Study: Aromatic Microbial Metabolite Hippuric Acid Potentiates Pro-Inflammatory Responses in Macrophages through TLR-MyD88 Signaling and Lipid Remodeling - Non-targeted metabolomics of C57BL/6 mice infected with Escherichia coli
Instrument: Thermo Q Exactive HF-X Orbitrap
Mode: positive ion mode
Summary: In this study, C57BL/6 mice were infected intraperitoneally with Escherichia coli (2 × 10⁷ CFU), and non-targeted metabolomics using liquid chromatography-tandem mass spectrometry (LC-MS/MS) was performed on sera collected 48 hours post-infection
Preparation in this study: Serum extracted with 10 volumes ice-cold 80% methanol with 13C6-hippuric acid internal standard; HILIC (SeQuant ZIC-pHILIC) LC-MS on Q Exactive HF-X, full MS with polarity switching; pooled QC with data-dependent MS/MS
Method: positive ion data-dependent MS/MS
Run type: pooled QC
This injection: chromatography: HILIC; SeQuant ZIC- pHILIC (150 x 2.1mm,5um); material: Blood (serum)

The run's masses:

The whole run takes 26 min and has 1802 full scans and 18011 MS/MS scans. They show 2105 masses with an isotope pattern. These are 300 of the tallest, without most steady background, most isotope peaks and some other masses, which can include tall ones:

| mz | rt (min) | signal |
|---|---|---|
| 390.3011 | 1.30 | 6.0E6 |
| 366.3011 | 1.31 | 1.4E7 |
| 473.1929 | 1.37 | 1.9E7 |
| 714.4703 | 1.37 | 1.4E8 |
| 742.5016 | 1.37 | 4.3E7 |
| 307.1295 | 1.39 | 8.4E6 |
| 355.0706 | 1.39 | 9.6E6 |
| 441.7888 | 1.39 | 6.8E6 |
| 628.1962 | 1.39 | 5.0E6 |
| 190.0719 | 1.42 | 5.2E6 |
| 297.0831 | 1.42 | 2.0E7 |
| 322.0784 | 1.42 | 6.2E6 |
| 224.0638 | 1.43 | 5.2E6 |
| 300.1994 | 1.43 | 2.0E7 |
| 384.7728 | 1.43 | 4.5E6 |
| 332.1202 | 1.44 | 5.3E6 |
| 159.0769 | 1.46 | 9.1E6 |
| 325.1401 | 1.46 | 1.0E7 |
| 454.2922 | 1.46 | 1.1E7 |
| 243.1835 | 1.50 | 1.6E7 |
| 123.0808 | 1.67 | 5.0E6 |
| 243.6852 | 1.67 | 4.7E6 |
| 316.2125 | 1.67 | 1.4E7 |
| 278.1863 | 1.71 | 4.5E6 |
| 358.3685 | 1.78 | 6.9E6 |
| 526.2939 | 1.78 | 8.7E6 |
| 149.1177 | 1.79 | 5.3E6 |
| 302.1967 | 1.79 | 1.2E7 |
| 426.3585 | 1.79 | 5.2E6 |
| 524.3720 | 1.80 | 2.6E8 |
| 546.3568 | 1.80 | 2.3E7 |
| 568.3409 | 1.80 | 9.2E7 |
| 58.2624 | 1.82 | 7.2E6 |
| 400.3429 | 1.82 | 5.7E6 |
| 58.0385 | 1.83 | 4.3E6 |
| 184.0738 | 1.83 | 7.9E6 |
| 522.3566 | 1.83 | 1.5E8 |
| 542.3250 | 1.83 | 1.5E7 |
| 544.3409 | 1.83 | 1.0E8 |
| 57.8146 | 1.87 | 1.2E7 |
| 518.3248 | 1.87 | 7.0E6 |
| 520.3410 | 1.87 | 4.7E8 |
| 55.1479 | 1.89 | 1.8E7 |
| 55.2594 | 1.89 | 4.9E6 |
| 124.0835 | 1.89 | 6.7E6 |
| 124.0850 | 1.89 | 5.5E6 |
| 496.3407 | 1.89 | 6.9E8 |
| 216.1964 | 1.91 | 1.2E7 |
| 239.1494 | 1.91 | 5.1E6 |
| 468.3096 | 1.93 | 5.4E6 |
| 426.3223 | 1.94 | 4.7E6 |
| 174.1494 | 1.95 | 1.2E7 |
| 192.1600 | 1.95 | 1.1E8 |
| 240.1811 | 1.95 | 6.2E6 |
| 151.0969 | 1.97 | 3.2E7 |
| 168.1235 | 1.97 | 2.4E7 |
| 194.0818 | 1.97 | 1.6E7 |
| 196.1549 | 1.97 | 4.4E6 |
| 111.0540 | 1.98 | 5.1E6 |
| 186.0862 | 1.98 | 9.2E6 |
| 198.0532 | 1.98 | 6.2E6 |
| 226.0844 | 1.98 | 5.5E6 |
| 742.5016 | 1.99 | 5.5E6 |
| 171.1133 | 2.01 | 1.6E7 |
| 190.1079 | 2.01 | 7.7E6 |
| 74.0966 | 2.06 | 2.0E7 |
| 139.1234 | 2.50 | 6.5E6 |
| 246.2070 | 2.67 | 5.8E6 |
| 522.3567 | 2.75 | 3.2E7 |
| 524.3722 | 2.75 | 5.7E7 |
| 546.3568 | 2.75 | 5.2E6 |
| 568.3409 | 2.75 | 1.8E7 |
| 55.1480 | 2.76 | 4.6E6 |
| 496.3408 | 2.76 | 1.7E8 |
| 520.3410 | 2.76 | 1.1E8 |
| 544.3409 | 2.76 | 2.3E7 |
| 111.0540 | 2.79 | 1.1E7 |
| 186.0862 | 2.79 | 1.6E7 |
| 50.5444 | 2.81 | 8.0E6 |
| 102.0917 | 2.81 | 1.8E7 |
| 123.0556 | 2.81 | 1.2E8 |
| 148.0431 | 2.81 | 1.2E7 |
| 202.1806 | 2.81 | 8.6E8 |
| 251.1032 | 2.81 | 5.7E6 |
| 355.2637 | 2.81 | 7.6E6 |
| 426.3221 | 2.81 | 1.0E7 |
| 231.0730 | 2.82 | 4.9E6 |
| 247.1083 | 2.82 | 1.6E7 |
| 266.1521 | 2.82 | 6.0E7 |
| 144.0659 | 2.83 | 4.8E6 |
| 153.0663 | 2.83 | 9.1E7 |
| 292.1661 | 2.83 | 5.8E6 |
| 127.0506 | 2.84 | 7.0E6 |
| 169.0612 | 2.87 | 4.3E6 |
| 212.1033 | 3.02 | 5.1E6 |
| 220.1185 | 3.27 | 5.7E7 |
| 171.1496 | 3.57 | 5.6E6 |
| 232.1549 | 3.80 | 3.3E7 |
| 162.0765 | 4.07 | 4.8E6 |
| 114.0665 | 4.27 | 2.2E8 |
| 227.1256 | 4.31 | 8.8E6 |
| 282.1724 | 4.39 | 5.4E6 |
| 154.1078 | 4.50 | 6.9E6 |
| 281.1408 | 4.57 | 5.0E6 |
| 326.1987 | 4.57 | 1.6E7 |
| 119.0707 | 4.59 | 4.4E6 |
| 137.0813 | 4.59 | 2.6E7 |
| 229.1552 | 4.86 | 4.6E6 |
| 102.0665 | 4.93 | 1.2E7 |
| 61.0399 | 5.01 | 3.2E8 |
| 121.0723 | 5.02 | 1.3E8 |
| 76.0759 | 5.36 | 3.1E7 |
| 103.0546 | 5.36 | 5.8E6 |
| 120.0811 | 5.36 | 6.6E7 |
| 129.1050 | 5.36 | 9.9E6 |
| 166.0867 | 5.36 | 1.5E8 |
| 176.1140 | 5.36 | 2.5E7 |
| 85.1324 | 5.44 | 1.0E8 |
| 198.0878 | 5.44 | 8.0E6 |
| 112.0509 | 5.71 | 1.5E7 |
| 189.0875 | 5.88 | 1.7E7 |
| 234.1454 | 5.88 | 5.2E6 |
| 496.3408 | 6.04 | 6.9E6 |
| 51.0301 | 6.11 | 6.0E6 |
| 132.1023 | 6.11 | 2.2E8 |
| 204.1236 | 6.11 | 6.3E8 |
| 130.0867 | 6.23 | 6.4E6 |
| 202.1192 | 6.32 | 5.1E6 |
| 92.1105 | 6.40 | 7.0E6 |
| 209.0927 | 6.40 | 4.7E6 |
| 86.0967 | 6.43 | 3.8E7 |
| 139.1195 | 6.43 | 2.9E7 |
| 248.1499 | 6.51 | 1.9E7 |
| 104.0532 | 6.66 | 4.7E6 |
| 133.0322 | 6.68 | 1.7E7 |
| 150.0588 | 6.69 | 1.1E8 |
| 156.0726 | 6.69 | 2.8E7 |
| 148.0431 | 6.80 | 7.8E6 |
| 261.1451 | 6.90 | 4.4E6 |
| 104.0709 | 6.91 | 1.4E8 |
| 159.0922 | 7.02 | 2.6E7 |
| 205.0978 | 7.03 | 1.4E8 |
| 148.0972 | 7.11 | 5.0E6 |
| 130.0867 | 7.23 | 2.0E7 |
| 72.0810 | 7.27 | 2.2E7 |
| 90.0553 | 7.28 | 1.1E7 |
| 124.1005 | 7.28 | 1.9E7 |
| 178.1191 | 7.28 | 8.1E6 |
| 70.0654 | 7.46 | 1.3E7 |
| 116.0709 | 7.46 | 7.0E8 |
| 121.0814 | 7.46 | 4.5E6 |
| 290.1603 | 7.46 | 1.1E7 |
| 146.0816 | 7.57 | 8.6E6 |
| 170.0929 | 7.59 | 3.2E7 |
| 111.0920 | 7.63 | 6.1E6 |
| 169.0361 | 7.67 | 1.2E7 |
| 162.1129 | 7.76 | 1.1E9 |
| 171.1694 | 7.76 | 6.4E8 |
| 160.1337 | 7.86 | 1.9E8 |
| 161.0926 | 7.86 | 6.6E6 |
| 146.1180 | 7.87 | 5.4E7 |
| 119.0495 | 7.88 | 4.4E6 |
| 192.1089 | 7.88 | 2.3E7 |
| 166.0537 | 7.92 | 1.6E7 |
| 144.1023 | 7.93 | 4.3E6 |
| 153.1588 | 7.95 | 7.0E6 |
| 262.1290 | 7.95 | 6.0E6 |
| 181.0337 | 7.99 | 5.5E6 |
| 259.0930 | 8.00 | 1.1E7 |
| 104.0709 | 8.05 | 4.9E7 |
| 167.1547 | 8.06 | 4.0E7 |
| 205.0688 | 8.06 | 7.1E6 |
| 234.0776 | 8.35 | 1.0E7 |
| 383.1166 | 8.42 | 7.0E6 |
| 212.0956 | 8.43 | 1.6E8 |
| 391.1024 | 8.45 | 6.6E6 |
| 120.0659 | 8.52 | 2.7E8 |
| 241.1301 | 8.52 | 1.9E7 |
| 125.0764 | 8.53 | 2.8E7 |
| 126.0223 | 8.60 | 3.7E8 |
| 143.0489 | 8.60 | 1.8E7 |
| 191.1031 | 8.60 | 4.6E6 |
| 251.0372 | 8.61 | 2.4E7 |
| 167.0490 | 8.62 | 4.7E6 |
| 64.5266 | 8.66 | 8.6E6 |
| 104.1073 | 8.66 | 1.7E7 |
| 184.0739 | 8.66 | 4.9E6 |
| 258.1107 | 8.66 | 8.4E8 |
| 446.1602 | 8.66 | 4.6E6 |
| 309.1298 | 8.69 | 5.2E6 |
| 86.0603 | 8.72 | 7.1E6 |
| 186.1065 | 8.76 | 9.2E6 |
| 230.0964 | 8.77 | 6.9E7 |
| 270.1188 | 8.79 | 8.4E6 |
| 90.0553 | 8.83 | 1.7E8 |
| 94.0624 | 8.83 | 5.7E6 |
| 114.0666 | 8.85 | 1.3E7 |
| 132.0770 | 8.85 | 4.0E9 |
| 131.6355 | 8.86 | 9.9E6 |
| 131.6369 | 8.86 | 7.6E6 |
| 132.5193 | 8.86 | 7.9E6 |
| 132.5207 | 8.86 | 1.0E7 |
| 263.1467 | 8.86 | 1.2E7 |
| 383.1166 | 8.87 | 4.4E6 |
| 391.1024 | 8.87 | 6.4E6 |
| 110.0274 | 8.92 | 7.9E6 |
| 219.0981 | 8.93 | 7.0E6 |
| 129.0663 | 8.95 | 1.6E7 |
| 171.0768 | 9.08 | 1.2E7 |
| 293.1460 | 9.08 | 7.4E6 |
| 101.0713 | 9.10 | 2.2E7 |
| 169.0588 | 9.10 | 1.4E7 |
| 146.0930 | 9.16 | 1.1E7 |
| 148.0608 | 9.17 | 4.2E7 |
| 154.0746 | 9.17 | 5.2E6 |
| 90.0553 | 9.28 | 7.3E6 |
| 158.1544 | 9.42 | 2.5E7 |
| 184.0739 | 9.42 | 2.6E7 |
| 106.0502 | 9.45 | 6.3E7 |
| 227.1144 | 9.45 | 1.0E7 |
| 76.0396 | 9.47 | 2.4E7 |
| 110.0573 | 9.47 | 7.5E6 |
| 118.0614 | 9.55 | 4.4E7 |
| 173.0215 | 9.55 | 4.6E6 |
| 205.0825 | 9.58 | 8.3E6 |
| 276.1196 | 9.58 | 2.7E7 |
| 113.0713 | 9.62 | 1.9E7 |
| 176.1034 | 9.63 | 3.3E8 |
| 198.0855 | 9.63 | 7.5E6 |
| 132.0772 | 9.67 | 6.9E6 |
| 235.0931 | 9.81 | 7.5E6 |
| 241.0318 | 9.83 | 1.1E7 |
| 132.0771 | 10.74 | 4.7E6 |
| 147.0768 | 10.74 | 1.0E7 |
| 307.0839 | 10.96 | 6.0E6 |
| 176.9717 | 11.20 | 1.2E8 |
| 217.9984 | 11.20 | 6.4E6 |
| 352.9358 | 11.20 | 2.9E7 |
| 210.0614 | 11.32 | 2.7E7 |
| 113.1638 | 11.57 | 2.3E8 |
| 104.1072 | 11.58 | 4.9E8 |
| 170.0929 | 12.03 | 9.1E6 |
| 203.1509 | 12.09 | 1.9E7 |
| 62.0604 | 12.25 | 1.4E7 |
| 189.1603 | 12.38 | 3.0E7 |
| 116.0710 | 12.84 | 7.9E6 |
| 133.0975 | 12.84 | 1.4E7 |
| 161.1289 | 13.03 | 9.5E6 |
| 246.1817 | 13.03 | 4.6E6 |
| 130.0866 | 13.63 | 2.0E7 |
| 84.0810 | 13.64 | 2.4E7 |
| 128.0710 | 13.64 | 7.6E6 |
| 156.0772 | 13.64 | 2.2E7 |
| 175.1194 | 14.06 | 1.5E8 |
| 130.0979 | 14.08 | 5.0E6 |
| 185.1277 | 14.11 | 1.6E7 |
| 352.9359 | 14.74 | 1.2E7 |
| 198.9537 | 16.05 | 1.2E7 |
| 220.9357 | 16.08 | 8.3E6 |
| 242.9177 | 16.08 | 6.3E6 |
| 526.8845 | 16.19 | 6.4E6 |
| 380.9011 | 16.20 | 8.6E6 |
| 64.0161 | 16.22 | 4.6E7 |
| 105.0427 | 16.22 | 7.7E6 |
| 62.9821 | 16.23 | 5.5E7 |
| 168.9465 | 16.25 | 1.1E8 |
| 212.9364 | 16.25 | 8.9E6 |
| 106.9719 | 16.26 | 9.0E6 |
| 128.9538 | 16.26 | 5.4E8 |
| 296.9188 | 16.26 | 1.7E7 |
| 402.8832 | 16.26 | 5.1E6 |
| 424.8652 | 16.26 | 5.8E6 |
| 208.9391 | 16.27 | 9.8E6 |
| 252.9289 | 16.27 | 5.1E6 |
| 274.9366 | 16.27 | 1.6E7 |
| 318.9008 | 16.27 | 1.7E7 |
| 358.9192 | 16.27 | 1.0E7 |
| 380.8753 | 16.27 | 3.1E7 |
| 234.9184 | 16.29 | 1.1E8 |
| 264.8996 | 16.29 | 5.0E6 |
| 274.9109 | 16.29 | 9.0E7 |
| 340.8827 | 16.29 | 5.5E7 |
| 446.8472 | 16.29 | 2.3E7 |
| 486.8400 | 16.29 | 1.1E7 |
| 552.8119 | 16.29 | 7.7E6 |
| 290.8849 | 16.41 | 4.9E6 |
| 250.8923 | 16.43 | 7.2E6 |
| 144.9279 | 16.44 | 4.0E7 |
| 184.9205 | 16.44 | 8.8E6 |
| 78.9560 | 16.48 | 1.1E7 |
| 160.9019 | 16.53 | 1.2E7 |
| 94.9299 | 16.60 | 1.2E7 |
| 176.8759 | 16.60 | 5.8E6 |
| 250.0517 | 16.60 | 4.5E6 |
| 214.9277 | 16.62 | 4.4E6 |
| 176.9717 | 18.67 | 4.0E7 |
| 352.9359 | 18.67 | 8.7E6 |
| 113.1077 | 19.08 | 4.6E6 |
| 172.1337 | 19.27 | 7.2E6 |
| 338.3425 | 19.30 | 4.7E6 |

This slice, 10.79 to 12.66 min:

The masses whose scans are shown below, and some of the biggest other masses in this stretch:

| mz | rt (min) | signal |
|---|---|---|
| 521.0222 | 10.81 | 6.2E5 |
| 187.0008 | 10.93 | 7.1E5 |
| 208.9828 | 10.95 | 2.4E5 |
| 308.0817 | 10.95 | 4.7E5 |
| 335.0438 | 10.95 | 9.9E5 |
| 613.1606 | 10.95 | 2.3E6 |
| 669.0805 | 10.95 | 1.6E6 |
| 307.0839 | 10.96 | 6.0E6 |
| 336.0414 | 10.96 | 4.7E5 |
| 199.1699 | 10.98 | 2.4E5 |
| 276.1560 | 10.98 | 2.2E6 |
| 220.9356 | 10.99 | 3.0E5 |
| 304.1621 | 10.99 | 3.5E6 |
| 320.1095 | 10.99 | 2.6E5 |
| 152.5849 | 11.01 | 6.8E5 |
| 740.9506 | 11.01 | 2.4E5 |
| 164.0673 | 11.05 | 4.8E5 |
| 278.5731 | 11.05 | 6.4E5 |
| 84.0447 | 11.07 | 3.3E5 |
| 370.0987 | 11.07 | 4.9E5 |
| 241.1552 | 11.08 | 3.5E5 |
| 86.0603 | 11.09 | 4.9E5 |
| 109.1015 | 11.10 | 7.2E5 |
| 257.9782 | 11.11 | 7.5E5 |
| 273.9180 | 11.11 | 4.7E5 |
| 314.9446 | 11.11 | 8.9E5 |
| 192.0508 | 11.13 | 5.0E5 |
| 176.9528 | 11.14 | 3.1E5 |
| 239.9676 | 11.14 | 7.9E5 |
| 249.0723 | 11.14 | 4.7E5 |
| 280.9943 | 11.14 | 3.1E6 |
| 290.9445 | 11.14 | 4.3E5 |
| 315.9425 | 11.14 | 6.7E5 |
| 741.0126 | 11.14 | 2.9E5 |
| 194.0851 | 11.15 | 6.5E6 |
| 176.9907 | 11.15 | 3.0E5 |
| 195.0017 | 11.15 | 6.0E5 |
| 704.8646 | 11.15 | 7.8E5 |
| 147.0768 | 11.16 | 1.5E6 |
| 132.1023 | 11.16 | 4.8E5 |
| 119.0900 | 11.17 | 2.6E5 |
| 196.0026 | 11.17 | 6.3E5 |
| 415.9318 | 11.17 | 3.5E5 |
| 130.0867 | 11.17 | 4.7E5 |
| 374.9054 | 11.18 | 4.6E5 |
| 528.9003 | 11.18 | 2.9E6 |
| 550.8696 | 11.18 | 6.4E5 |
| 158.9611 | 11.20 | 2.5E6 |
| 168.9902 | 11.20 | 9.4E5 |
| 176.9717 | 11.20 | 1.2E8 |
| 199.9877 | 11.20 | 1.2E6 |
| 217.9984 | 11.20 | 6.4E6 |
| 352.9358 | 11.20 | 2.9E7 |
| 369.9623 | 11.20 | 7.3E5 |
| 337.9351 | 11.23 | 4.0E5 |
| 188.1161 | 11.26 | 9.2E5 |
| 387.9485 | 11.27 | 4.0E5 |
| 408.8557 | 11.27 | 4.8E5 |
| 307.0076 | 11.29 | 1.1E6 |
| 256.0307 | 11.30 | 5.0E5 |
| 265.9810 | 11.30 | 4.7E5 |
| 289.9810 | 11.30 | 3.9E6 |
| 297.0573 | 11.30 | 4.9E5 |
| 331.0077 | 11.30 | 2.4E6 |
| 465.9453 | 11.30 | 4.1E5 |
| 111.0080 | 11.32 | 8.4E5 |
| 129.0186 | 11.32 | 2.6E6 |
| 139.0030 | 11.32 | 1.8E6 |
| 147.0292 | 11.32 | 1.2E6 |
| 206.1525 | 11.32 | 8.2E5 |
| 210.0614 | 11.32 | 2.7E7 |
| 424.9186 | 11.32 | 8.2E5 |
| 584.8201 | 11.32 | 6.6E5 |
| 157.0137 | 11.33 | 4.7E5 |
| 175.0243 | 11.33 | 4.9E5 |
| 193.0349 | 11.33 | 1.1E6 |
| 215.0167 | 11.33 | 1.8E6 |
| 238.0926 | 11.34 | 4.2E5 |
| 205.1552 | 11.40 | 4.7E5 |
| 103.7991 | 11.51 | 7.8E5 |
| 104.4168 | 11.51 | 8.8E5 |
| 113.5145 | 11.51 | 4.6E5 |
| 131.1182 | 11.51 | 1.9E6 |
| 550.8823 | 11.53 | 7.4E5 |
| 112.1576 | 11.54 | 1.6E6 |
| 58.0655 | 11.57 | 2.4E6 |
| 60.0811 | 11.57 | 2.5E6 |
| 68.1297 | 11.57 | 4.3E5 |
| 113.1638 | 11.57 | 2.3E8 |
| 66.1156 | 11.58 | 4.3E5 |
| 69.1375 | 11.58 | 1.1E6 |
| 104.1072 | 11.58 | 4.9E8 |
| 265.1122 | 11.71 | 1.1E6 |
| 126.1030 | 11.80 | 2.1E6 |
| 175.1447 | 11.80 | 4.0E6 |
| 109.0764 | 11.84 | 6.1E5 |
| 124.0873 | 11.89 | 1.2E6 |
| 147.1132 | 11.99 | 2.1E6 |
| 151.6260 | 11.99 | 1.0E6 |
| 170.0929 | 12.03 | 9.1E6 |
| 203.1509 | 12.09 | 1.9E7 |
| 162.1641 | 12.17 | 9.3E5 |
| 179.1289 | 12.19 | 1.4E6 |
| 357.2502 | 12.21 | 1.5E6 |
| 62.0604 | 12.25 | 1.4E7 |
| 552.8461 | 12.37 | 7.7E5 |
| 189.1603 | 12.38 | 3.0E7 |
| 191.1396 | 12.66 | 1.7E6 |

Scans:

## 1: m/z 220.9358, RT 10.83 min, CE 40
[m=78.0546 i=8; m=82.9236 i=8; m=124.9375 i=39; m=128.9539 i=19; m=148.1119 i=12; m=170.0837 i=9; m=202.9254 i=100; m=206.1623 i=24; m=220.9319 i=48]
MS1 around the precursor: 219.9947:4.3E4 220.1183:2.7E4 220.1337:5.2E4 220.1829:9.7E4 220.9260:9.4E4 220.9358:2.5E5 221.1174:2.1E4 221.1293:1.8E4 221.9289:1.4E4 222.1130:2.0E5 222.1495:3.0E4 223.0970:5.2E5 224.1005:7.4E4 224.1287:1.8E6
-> Likely inorganic or metal-containing ion. Estimated probability 0.80.

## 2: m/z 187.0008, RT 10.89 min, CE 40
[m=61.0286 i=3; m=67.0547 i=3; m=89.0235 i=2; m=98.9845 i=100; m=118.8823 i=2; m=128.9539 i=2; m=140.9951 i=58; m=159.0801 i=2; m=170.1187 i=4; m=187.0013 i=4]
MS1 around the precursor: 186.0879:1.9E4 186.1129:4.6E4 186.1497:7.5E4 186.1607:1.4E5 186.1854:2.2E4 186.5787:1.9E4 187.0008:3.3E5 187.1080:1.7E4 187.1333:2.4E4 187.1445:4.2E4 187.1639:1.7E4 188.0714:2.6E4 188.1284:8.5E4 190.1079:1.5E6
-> Precursor loses CH2O2 to 140.9951. Assigned product ions: 140.9951 C2H6O5P+, 98.9845 H4O4P+. Likely 3-phosphoglyceric acid, O=C(O)C(O)COP(=O)(O)O (C3H7O7P, [M+H]+). Estimated probability 0.72. Likely class: Organooxygen compounds.
Candidates for C3H7O7P [M+H]+, with the chance of each:
- 3-phosphoglyceric acid, O=C(O)C(O)COP(=O)(O)O 0.72
- 2-phosphoglyceric acid, O=C(O)C(CO)OP(=O)(O)O 0.07
- something else 0.21

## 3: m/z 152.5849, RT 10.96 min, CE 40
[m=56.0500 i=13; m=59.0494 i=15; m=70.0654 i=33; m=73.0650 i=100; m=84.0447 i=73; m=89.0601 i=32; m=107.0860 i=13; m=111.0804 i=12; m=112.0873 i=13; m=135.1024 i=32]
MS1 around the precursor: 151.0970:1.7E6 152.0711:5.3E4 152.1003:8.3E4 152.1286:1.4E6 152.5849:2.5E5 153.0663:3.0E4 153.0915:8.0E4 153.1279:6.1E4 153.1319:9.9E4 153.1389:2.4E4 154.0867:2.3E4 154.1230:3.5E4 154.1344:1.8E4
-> No formula scored well. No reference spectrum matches. The spectrum may be mixed.

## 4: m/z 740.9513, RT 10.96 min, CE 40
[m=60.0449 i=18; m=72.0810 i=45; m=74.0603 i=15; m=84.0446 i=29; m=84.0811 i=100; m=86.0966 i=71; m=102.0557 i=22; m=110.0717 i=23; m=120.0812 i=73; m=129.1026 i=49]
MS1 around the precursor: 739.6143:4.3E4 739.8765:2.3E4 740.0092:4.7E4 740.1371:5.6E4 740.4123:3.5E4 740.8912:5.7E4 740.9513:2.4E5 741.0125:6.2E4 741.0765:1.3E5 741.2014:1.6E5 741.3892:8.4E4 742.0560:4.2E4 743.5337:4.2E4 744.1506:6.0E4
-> Fragments with one fitting formula: 129.1026 C6H13N2O+, 120.0812 C8H10N+, 86.0966 C5H12N+, 84.0811 C5H10N+, 72.0810 C4H10N+. Possible markers: 120.0812 (phenylalanine immonium), 86.0966 (leucine or isoleucine immonium), 84.0811 (lysine or pipecolate immonium). No formula scored well. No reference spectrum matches. The spectrum may be mixed.

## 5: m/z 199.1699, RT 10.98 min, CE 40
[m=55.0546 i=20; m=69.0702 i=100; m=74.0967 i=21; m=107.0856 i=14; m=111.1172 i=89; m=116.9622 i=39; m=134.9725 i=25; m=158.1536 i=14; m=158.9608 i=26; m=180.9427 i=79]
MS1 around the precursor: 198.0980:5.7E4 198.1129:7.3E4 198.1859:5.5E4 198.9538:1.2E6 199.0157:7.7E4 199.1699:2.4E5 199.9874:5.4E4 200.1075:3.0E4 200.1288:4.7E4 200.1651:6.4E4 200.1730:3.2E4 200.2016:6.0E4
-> Assigned ions: 111.1172 C8H15+, 69.0702 C5H9+, 55.0546 C4H7+. Composition C12H23O2+; not identified further. The spectrum may be mixed.

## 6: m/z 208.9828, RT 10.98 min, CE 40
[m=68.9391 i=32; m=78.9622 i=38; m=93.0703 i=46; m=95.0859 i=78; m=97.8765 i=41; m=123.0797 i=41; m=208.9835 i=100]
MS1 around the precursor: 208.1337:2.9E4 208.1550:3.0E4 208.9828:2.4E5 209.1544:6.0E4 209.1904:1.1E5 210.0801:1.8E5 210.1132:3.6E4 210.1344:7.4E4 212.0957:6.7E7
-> Elutes with scan 2, and the two masses fit one molecule, C3H7O7P, as [M+H]+ there and [M+Na]+ here. The ion is then C3H7NaO7P+.

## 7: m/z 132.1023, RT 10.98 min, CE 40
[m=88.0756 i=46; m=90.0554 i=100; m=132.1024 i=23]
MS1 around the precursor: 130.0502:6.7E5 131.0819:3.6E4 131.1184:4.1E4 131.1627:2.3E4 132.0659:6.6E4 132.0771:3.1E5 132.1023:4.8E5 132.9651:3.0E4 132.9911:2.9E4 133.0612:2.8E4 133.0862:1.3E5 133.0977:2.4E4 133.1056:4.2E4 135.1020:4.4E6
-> Precursor loses C3H6 to 90.0554. Composition C6H14NO2+; not identified further. A better scan would help confirm this. Estimated probability 0.97.

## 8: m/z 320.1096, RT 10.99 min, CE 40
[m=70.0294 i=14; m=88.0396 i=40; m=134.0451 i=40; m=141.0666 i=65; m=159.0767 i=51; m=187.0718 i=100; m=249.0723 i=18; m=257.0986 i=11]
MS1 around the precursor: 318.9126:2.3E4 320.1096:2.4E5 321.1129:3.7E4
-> Assigned ions: 187.0718 C7H11N2O4+, 141.0666 C6H9N2O2+. Likely Ala-Asp-Asp, CC(N)C(=O)NC(CC(=O)O)C(=O)NC(CC(=O)O)C(=O)O or a close isomer (C11H17N3O8, [M+H]+). Estimated probability 0.72.

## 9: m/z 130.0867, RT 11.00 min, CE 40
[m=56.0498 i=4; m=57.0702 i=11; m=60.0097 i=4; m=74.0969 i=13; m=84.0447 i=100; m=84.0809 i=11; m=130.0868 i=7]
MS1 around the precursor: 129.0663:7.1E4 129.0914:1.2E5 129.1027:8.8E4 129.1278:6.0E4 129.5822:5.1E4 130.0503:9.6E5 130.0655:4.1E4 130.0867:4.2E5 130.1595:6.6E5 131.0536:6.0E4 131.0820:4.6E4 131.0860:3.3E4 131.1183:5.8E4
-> Precursor loses C2H6O to 84.0447. Assigned ions: 84.0447 C4H6NO+, 74.0969 C4H12N+, 57.0702 C4H9+. Ion C6H12NO2+, likely [M+H]+ of C6H11NO2; structure open. Estimated probability 0.90. The spectrum may be mixed.
Candidates for C6H11NO2 [M+H]+, with the chance of each:
- Pipecolic acid, O=C(O)C1CCCCN1 0.20
- cycloleucine, NC1(C(=O)O)CCCC1 0.04
- 2-imino-3-methylpentanoic acid, CCC(C)C(=N)C(=O)O 0.04
- N-(2-methylpropyl)-2-oxoacetamide, CC(C)CNC(=O)C=O 0.03
- something else 0.69

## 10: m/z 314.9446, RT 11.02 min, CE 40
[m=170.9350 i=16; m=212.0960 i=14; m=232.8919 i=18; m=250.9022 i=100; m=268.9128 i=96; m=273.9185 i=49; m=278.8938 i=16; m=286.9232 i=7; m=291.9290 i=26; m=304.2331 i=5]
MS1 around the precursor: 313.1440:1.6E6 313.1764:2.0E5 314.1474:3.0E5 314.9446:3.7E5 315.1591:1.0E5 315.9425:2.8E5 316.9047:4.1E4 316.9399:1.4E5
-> Likely inorganic or metal-containing ion. Estimated probability 0.80.

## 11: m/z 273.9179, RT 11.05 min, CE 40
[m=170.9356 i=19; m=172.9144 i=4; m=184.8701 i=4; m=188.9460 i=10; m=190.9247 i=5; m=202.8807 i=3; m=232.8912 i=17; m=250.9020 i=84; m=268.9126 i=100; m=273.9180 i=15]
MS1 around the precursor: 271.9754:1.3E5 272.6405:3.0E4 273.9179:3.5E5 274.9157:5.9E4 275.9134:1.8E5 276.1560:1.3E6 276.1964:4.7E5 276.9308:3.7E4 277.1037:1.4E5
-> Likely inorganic or metal-containing ion. Estimated probability 0.80.

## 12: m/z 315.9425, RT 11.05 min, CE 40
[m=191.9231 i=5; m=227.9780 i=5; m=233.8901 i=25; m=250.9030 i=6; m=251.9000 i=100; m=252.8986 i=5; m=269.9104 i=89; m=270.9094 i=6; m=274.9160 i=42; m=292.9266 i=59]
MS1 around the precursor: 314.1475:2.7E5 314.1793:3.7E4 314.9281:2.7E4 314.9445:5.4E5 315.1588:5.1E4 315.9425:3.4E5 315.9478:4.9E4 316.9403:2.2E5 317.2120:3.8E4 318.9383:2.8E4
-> Likely inorganic or metal-containing ion. Estimated probability 0.80.

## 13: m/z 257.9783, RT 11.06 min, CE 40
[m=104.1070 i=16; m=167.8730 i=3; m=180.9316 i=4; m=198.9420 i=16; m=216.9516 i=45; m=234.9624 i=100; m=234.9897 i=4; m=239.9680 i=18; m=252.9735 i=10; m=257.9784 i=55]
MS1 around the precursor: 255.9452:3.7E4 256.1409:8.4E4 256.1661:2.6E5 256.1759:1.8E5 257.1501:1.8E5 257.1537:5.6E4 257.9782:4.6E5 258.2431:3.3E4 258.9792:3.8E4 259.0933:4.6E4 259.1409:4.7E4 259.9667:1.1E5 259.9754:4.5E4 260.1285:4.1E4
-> Likely inorganic or metal-containing ion. Estimated probability 0.80.

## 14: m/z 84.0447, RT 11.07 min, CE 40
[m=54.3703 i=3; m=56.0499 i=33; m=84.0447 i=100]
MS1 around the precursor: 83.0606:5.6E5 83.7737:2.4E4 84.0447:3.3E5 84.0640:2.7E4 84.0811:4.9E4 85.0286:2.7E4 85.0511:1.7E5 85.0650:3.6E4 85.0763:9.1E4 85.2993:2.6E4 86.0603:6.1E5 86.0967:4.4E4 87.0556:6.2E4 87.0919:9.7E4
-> Precursor loses CO to 56.0499. Ion C4H6NO+, likely [M+H]+ of C4H5NO; structure open. A better scan would help confirm this. Estimated probability 0.73.

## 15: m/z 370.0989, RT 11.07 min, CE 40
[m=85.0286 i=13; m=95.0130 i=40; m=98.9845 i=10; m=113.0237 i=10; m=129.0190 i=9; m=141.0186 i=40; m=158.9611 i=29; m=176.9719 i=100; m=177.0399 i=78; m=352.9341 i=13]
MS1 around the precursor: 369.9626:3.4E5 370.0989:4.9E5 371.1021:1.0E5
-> Fragments with one fitting formula: 141.0186 C6H5O4+, 129.0190 C5H5O4+, 113.0237 C5H5O3+, 95.0130 C5H3O2+, 85.0286 C4H5O2+. No formula scored well. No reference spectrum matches.

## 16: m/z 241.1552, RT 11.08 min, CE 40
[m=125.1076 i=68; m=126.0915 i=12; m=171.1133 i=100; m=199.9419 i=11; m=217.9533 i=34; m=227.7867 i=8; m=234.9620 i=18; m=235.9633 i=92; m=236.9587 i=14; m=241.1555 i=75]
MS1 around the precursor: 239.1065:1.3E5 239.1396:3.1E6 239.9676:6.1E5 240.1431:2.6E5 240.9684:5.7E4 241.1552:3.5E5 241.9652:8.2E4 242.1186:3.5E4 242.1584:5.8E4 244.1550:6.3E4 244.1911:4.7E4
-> Fragments: 171.1133 C8H15N2O2+, 126.0915 C7H12NO+, 125.1076 C7H13N2+. Best ion formula, uncertain: C12H21N2O3+. Estimated probability 0.64.

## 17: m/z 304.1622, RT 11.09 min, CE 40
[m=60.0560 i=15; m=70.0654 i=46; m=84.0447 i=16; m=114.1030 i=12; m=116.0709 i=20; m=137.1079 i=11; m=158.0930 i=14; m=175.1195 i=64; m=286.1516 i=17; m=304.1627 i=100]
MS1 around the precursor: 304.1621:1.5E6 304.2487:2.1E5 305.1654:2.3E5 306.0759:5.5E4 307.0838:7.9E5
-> Fragments: 286.1516 C11H20N5O4+, 175.1195 C6H15N4O2+, 116.0709 C5H10NO2+, 70.0654 C4H8N+. Ion C11H22N5O5+, likely [M+H]+ of C11H21N5O5; structure open. Estimated probability 0.98. Likely class: Carboxylic acids and derivatives.
Candidates for C11H21N5O5 [M+H]+, with the chance of each:
- gamma-Glutamylarginine, N=C(N)NCCCC(NC(=O)CCC(N)C(=O)O)C(=O)O 0.45
- something else 0.55

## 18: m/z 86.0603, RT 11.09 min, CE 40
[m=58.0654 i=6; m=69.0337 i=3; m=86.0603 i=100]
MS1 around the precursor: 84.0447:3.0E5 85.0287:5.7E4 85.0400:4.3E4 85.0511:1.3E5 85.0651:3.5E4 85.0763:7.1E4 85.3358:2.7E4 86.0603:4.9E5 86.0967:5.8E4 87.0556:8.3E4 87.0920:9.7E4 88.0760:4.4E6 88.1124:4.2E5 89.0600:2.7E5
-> Precursor loses NH3 to 69.0337, CO to 58.0654. Peaks explained: 69.0337 C4H5O+, 58.0654 C3H8N+. Ion C4H8NO+, likely [M+H]+ of C4H7NO; structure open. Estimated probability 0.87.
Candidates for C4H7NO [M+H]+, with the chance of each:
- 2-Pyrrolidinone, OC1=NCCC1 0.17
- Methacrylamide, C=C(C)C(N)=O 0.07
- 3-ethylaziridin-2-one, CCC1NC1=O 0.05
- 3-iminobutan-2-one, CC(=N)C(C)=O 0.04
- something else 0.67

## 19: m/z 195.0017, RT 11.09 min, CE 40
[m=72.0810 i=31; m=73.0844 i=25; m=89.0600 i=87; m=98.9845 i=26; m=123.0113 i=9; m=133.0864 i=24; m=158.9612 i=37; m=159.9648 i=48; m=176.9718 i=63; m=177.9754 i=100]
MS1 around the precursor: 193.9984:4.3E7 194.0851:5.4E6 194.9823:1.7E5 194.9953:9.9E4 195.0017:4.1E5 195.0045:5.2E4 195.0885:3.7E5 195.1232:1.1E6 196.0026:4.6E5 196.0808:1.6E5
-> Precursor loses NH3 to 177.9754, H2O + NH3 to 159.9648. Composition CH10NO6P2+; not identified further. The selected precursor is its M+1 isotope peak. The spectrum may be mixed.

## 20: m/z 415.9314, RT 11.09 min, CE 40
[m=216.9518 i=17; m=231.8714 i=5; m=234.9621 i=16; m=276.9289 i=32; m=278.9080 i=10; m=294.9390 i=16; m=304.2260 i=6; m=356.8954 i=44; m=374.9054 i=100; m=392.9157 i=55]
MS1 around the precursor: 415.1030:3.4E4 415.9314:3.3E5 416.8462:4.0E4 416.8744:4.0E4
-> Likely inorganic or metal-containing ion. Estimated probability 0.80.

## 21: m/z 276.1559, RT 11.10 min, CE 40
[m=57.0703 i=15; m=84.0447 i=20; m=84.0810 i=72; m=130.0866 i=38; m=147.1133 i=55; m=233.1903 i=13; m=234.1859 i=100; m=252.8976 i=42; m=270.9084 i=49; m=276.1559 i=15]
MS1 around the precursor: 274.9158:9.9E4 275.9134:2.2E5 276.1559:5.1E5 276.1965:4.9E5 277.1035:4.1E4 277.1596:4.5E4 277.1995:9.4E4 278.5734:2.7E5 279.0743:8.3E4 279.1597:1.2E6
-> Precursor loses C5H7NO3 to 147.1133. Fragment formulas: 147.1133 C6H15N2O2+, 84.0810 C5H10N+. Composition C11H22N3O5+; not identified further. Estimated probability 1.00. Likely class: Carboxylic acids and derivatives. The spectrum may be mixed.

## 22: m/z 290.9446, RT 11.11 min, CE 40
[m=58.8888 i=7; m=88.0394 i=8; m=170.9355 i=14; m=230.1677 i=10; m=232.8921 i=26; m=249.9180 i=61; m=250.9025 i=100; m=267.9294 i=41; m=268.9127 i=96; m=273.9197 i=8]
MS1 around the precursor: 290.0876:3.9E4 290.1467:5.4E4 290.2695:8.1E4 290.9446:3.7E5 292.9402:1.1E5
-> Likely inorganic or metal-containing ion. Estimated probability 0.80.

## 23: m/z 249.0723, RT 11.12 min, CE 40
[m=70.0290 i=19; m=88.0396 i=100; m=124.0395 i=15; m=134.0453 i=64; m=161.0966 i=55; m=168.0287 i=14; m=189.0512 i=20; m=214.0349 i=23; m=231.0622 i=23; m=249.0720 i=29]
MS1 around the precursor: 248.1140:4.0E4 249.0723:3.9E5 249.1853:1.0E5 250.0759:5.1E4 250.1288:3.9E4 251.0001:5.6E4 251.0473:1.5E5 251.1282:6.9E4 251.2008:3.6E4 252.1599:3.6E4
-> Precursor loses H2O to 231.0622, H2O + NH3 to 214.0349, C2H4O2 to 189.0512. Fragments: 134.0453 C4H8NO4+, 88.0396 C3H6NO2+. [M+H]+ of C8H12N2O7; a weak lead is Aspartyl-Aspartate, NC(CC(=O)O)C(=O)NC(CC(=O)O)C(=O)O or something close to it. Estimated probability 0.58. Likely class: Carboxylic acids and derivatives.

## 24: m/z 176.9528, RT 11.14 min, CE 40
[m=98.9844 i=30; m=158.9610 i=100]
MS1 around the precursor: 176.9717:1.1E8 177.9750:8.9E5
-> Likely inorganic or metal-containing ion. Estimated probability 0.80. The spectrum may be mixed.

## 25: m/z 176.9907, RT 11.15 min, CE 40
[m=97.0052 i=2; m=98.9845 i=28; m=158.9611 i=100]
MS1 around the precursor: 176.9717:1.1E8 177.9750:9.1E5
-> Likely inorganic or metal-containing ion. Estimated probability 0.80. The spectrum may be mixed.

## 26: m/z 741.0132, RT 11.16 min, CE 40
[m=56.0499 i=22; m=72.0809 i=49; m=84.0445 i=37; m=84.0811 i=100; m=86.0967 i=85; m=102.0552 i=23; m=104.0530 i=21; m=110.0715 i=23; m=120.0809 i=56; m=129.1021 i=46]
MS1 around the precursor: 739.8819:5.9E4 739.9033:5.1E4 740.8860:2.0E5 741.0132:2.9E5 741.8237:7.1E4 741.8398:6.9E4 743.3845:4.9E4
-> Fragments with one fitting formula: 129.1021 C6H13N2O+, 120.0809 C8H10N+, 86.0967 C5H12N+, 84.0811 C5H10N+, 72.0809 C4H10N+. Possible markers: 120.0809 (phenylalanine immonium), 86.0967 (leucine or isoleucine immonium), 84.0811 (lysine or pipecolate immonium). No formula scored well. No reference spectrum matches.

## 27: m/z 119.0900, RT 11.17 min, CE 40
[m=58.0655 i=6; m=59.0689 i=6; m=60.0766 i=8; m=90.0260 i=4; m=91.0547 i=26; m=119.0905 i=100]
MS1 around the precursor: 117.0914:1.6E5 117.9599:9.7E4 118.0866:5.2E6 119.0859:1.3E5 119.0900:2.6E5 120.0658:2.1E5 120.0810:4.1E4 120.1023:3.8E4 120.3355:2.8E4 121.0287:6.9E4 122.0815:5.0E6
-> Precursor loses C2H4O2 to 59.0689. No formula scored well. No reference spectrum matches.

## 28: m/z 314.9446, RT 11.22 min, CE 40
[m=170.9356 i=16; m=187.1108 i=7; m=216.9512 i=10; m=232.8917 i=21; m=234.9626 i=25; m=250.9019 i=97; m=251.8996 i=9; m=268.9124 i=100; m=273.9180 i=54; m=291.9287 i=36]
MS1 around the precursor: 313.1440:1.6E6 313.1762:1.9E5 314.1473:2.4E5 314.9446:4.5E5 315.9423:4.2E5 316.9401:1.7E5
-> Likely inorganic or metal-containing ion. Estimated probability 0.80.

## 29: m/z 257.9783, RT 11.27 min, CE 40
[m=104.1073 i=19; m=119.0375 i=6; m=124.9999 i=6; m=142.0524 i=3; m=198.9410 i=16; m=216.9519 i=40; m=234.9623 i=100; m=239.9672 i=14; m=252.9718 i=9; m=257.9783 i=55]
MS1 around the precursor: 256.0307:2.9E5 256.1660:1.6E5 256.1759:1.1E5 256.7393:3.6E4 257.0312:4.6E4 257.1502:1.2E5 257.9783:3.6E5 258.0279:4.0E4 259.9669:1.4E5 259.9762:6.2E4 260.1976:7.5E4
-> Likely inorganic or metal-containing ion. Estimated probability 0.80.

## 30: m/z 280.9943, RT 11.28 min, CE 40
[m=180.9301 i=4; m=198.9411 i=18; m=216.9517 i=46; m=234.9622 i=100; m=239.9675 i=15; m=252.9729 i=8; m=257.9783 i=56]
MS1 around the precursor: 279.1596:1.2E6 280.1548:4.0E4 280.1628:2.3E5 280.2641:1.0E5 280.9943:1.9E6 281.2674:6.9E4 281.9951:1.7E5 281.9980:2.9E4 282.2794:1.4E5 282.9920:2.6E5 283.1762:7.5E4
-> Likely inorganic or metal-containing ion. Estimated probability 0.80.

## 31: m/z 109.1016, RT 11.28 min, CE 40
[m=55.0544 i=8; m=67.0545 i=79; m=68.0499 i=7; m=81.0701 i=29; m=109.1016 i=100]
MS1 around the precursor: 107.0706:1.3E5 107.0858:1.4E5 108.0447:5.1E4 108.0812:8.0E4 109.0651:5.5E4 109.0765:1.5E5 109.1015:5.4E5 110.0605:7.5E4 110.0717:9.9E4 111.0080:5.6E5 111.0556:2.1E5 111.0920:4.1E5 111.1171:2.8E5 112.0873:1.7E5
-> Assigned ions: 81.0701 C6H9+, 67.0545 C5H7+, 55.0544 C4H7+. Composition C8H13+; not identified further. Estimated probability 1.00.

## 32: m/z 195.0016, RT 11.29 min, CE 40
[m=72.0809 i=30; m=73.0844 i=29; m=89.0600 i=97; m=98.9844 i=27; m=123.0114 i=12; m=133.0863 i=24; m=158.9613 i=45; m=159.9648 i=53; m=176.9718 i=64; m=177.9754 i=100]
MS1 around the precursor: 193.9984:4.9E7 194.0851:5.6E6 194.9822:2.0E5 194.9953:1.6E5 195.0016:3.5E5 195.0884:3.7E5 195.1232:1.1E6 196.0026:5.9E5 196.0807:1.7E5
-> Precursor loses NH3 to 177.9754, H2O + NH3 to 159.9648. Composition CH10NO6P2+; not identified further. The selected precursor is its M+1 isotope peak. The spectrum may be mixed.

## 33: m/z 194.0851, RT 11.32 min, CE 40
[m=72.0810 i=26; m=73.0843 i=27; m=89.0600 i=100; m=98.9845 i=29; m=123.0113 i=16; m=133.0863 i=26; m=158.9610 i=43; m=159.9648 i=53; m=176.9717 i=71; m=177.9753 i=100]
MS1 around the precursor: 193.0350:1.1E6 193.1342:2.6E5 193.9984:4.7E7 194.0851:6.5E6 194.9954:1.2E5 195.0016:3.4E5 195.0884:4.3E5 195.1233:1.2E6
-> Composition C7H16NO3S+; not identified further. Another ion of the same compound would help confirm this. Much of the strong signal is not assigned to this ion. The spectrum may be mixed.

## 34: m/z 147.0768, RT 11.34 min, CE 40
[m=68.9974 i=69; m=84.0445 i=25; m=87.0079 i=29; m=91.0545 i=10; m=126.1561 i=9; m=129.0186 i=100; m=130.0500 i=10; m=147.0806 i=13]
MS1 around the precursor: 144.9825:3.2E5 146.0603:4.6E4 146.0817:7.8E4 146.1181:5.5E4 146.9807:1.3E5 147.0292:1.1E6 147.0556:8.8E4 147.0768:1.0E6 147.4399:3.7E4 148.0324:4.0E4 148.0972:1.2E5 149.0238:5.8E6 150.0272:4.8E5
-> Peaks explained: 87.0079 C3H3O3+, 84.0445 C4H6NO+, 68.9974 C3HO2+. Likely Glutamine, NC(=O)CCC(N)C(=O)O (C5H10N2O3, [M+H]+). Estimated probability 0.76. Likely class: Carboxylic acids and derivatives. The spectrum may be mixed.
Candidates for C5H10N2O3 [M+H]+, with the chance of each:
- Glutamine, NC(=O)CCC(N)C(=O)O 0.76
- [(1R)-1,4-diamino-4-oxobutyl] formate, NC(=O)CCC(N)OC=O 0.04
- something else 0.20

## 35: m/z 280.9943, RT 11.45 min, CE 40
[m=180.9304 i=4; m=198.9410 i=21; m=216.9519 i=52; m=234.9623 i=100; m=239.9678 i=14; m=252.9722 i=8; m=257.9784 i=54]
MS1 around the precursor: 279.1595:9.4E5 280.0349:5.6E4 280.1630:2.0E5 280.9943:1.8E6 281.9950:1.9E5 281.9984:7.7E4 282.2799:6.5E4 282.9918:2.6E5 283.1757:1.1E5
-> Likely inorganic or metal-containing ion. Estimated probability 0.80.

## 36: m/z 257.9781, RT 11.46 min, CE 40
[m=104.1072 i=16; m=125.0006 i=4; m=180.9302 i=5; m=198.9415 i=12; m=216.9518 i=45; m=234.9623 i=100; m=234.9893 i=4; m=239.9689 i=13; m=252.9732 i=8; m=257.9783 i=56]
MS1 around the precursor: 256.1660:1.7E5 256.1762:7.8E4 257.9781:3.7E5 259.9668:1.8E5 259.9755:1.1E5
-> Likely inorganic or metal-containing ion. Estimated probability 0.80.

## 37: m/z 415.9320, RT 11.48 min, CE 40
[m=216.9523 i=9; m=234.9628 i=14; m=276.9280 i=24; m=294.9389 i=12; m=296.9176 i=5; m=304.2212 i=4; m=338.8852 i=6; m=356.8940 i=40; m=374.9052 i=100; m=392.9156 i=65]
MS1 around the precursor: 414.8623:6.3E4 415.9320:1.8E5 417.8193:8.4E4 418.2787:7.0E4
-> Likely inorganic or metal-containing ion. Estimated probability 0.80.

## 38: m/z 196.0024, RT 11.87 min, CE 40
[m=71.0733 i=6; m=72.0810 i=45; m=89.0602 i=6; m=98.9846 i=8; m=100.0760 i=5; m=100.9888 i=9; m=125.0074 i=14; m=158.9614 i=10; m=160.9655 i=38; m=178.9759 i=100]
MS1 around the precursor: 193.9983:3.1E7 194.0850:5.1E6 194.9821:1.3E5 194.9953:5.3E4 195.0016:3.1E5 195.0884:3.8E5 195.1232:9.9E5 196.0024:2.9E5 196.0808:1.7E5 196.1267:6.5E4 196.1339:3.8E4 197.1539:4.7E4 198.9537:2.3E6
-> Likely inorganic or metal-containing ion. Estimated probability 0.80.

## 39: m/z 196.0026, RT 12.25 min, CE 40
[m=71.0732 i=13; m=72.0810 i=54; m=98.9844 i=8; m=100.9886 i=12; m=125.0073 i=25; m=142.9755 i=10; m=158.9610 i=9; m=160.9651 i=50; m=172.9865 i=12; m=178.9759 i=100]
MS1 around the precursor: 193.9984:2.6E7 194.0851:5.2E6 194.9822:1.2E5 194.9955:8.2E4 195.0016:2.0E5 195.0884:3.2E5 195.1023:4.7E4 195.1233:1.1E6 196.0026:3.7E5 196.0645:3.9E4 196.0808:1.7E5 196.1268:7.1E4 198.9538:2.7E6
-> Likely inorganic or metal-containing ion. Estimated probability 0.80.

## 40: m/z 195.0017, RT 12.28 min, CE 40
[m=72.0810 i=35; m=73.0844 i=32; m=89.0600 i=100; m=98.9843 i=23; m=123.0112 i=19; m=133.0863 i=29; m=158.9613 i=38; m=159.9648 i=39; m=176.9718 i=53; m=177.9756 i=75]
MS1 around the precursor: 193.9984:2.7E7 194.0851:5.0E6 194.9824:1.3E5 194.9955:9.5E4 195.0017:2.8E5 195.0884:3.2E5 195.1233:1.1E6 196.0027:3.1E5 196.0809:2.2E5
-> Precursor loses NH3 to 177.9756, H2O + NH3 to 159.9648. Composition CH10NO6P2+; not identified further. The selected precursor is its M+1 isotope peak. The spectrum may be mixed.

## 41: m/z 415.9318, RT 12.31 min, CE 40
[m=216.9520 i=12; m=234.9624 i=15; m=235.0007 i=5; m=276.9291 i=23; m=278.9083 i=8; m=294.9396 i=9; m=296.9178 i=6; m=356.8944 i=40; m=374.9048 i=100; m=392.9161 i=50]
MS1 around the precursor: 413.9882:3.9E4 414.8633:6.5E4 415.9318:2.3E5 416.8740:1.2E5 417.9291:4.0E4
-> Likely inorganic or metal-containing ion. Estimated probability 0.80.

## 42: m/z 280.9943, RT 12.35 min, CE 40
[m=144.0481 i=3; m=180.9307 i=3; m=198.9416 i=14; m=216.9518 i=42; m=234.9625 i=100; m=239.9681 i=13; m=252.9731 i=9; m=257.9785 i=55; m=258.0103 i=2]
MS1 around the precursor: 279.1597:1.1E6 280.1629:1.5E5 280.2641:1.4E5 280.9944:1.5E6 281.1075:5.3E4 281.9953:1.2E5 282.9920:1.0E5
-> Likely inorganic or metal-containing ion. Estimated probability 0.80.

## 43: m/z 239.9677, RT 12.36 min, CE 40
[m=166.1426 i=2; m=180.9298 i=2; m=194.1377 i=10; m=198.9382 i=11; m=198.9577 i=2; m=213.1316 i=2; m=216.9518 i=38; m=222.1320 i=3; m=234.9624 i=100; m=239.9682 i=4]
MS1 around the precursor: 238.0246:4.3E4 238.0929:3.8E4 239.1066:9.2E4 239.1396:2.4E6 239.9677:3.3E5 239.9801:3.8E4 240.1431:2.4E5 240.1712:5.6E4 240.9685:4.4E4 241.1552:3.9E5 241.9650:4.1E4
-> Likely inorganic or metal-containing ion. Estimated probability 0.80.

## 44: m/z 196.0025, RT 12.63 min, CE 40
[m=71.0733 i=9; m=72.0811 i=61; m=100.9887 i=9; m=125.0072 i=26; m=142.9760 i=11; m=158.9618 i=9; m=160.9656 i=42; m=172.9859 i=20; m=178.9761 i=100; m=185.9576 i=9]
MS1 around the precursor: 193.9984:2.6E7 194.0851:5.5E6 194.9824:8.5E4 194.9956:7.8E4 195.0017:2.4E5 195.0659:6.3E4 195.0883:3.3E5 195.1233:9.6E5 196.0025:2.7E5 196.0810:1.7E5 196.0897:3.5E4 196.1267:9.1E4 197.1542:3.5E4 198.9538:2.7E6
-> Likely inorganic or metal-containing ion. Estimated probability 0.80. The spectrum may be mixed.

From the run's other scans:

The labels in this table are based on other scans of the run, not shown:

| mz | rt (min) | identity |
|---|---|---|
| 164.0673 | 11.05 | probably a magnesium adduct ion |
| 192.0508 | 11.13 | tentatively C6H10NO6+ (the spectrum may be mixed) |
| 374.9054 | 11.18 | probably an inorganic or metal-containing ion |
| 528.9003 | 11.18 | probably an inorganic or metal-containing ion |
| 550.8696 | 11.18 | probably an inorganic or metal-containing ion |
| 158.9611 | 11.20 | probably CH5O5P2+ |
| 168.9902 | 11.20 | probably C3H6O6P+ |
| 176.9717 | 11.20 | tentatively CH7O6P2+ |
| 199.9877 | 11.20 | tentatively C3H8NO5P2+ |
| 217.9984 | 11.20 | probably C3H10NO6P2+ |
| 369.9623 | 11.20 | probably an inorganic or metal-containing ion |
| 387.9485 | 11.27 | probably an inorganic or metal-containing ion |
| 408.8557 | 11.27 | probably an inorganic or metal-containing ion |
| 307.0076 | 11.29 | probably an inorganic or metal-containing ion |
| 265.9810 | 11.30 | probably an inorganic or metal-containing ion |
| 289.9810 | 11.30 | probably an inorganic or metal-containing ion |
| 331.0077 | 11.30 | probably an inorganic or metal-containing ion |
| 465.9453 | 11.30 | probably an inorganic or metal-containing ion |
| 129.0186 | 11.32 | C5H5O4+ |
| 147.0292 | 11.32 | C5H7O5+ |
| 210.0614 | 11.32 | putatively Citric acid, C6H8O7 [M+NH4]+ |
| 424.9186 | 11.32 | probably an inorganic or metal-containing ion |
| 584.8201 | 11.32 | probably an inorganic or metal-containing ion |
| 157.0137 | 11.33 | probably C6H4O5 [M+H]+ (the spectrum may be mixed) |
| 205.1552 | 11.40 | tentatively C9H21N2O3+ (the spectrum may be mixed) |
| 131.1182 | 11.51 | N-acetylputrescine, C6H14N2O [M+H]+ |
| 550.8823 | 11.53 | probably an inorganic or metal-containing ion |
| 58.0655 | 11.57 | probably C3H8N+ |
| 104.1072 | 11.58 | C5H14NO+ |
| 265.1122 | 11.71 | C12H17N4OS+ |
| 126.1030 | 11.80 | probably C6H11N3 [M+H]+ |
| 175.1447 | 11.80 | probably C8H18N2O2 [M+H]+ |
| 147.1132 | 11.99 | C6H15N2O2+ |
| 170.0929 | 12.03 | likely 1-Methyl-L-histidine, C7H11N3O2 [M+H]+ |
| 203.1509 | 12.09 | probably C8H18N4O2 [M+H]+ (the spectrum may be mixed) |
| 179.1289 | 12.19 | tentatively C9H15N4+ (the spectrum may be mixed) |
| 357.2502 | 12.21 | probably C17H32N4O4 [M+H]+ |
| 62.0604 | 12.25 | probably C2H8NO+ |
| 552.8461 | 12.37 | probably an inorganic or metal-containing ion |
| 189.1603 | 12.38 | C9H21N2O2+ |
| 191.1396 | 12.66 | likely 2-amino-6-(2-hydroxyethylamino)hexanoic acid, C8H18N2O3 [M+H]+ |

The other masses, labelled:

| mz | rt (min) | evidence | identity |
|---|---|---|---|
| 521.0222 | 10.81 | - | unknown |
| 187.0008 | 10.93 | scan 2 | likely 3-phosphoglyceric acid, C3H7O7P [M+H]+ |
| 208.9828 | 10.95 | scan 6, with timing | probably [M+Na]+ of the molecule that gives 187.0008 (likely 3-phosphoglyceric acid) |
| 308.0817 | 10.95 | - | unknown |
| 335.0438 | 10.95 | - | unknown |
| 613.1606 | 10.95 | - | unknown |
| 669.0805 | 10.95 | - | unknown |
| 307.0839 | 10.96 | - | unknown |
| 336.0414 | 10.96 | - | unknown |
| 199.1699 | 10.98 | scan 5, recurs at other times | probably C12H23O2+ (the spectrum may be mixed) (perhaps background, or a peak's tail) |
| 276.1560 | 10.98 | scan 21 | C11H22N3O5+ (the spectrum may be mixed) |
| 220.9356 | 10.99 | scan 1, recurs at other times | probably an inorganic or metal-containing ion (perhaps background, or a peak's tail) |
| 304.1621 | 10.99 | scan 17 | probably C11H21N5O5 [M+H]+ |
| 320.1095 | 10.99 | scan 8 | likely Ala-Asp-Asp or an isomer, C11H17N3O8 [M+H]+ |
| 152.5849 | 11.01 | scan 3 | unknown |
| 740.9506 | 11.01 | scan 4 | unknown |
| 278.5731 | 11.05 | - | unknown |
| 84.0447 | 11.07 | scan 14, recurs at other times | probably C4H5NO [M+H]+ (perhaps background, or a peak's tail) |
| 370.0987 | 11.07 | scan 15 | unknown |
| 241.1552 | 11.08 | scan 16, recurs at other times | tentatively C12H21N2O3+ (perhaps background, or a peak's tail) |
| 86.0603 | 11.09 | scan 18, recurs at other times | probably C4H7NO [M+H]+ (perhaps background, or a peak's tail) |
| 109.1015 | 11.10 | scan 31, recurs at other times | C8H13+ (perhaps background, or a peak's tail) |
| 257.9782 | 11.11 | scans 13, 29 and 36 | probably an inorganic or metal-containing ion |
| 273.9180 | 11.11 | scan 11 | probably an inorganic or metal-containing ion |
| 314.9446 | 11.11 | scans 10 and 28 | probably an inorganic or metal-containing ion |
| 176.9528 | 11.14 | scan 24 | probably an inorganic or metal-containing ion |
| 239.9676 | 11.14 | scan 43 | probably an inorganic or metal-containing ion |
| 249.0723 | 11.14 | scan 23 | tentatively Aspartyl-Aspartate or an isomer, C8H12N2O7 [M+H]+ |
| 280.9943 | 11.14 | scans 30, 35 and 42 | probably an inorganic or metal-containing ion |
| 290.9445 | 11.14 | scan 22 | probably an inorganic or metal-containing ion |
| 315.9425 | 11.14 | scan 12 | probably an inorganic or metal-containing ion |
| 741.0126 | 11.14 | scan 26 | unknown |
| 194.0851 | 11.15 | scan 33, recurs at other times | probably C7H16NO3S+ (the spectrum may be mixed) (perhaps background, or a peak's tail) |
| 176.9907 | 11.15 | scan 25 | probably an inorganic or metal-containing ion |
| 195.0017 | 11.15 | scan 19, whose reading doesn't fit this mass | unknown |
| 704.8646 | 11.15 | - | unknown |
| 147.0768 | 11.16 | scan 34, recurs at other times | likely Glutamine, C5H10N2O3 [M+H]+ (the spectrum may be mixed) (perhaps background, or a peak's tail) |
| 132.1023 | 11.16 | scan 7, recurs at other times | probably C6H14NO2+ (perhaps background, or a peak's tail) |
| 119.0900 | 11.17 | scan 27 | unknown |
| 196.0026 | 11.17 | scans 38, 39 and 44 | probably an inorganic or metal-containing ion |
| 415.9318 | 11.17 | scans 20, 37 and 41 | probably an inorganic or metal-containing ion |
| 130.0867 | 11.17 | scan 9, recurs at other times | probably C6H11NO2 [M+H]+ (the spectrum may be mixed) (perhaps background, or a peak's tail) |
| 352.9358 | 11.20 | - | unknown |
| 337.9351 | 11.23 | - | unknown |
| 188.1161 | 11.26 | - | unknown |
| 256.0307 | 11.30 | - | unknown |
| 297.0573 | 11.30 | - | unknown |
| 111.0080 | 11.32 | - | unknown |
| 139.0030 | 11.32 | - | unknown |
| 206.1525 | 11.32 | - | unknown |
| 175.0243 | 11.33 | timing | probably [M+H-H2O]+ of the molecule that gives 210.0614 (putatively Citric acid) |
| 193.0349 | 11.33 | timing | probably [M+H]+ of the molecule that gives 210.0614 (putatively Citric acid) |
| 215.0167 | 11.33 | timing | probably [M+Na]+ of the molecule that gives 210.0614 (putatively Citric acid) |
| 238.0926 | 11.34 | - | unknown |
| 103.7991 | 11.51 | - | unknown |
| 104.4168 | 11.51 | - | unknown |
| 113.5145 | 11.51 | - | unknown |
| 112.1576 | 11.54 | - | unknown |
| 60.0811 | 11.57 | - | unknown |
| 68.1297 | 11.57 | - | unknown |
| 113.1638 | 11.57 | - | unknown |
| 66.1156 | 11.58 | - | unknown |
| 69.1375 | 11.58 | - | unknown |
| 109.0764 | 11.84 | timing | probably [M+H-NH3]+ of the molecule that gives 126.1030 (C6H11N3) |
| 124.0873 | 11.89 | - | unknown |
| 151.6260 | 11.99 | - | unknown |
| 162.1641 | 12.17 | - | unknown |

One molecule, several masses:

- At 10.93 min, 2 masses probably come from one molecule, likely 3-phosphoglyceric acid (C3H7O7P): 187.0008 [M+H]+ and 208.9828 [M+Na]+.
- At 11.32 min, 4 masses probably come from one molecule, putatively Citric acid (C6H8O7): 210.0614 [M+NH4]+, 193.0349 [M+H]+, 215.0167 [M+Na]+ and 175.0243 [M+H-H2O]+.
- At 11.80 min, 2 masses probably come from one molecule, C6H11N3: 126.1030 [M+H]+ and 109.0764 [M+H-NH3]+.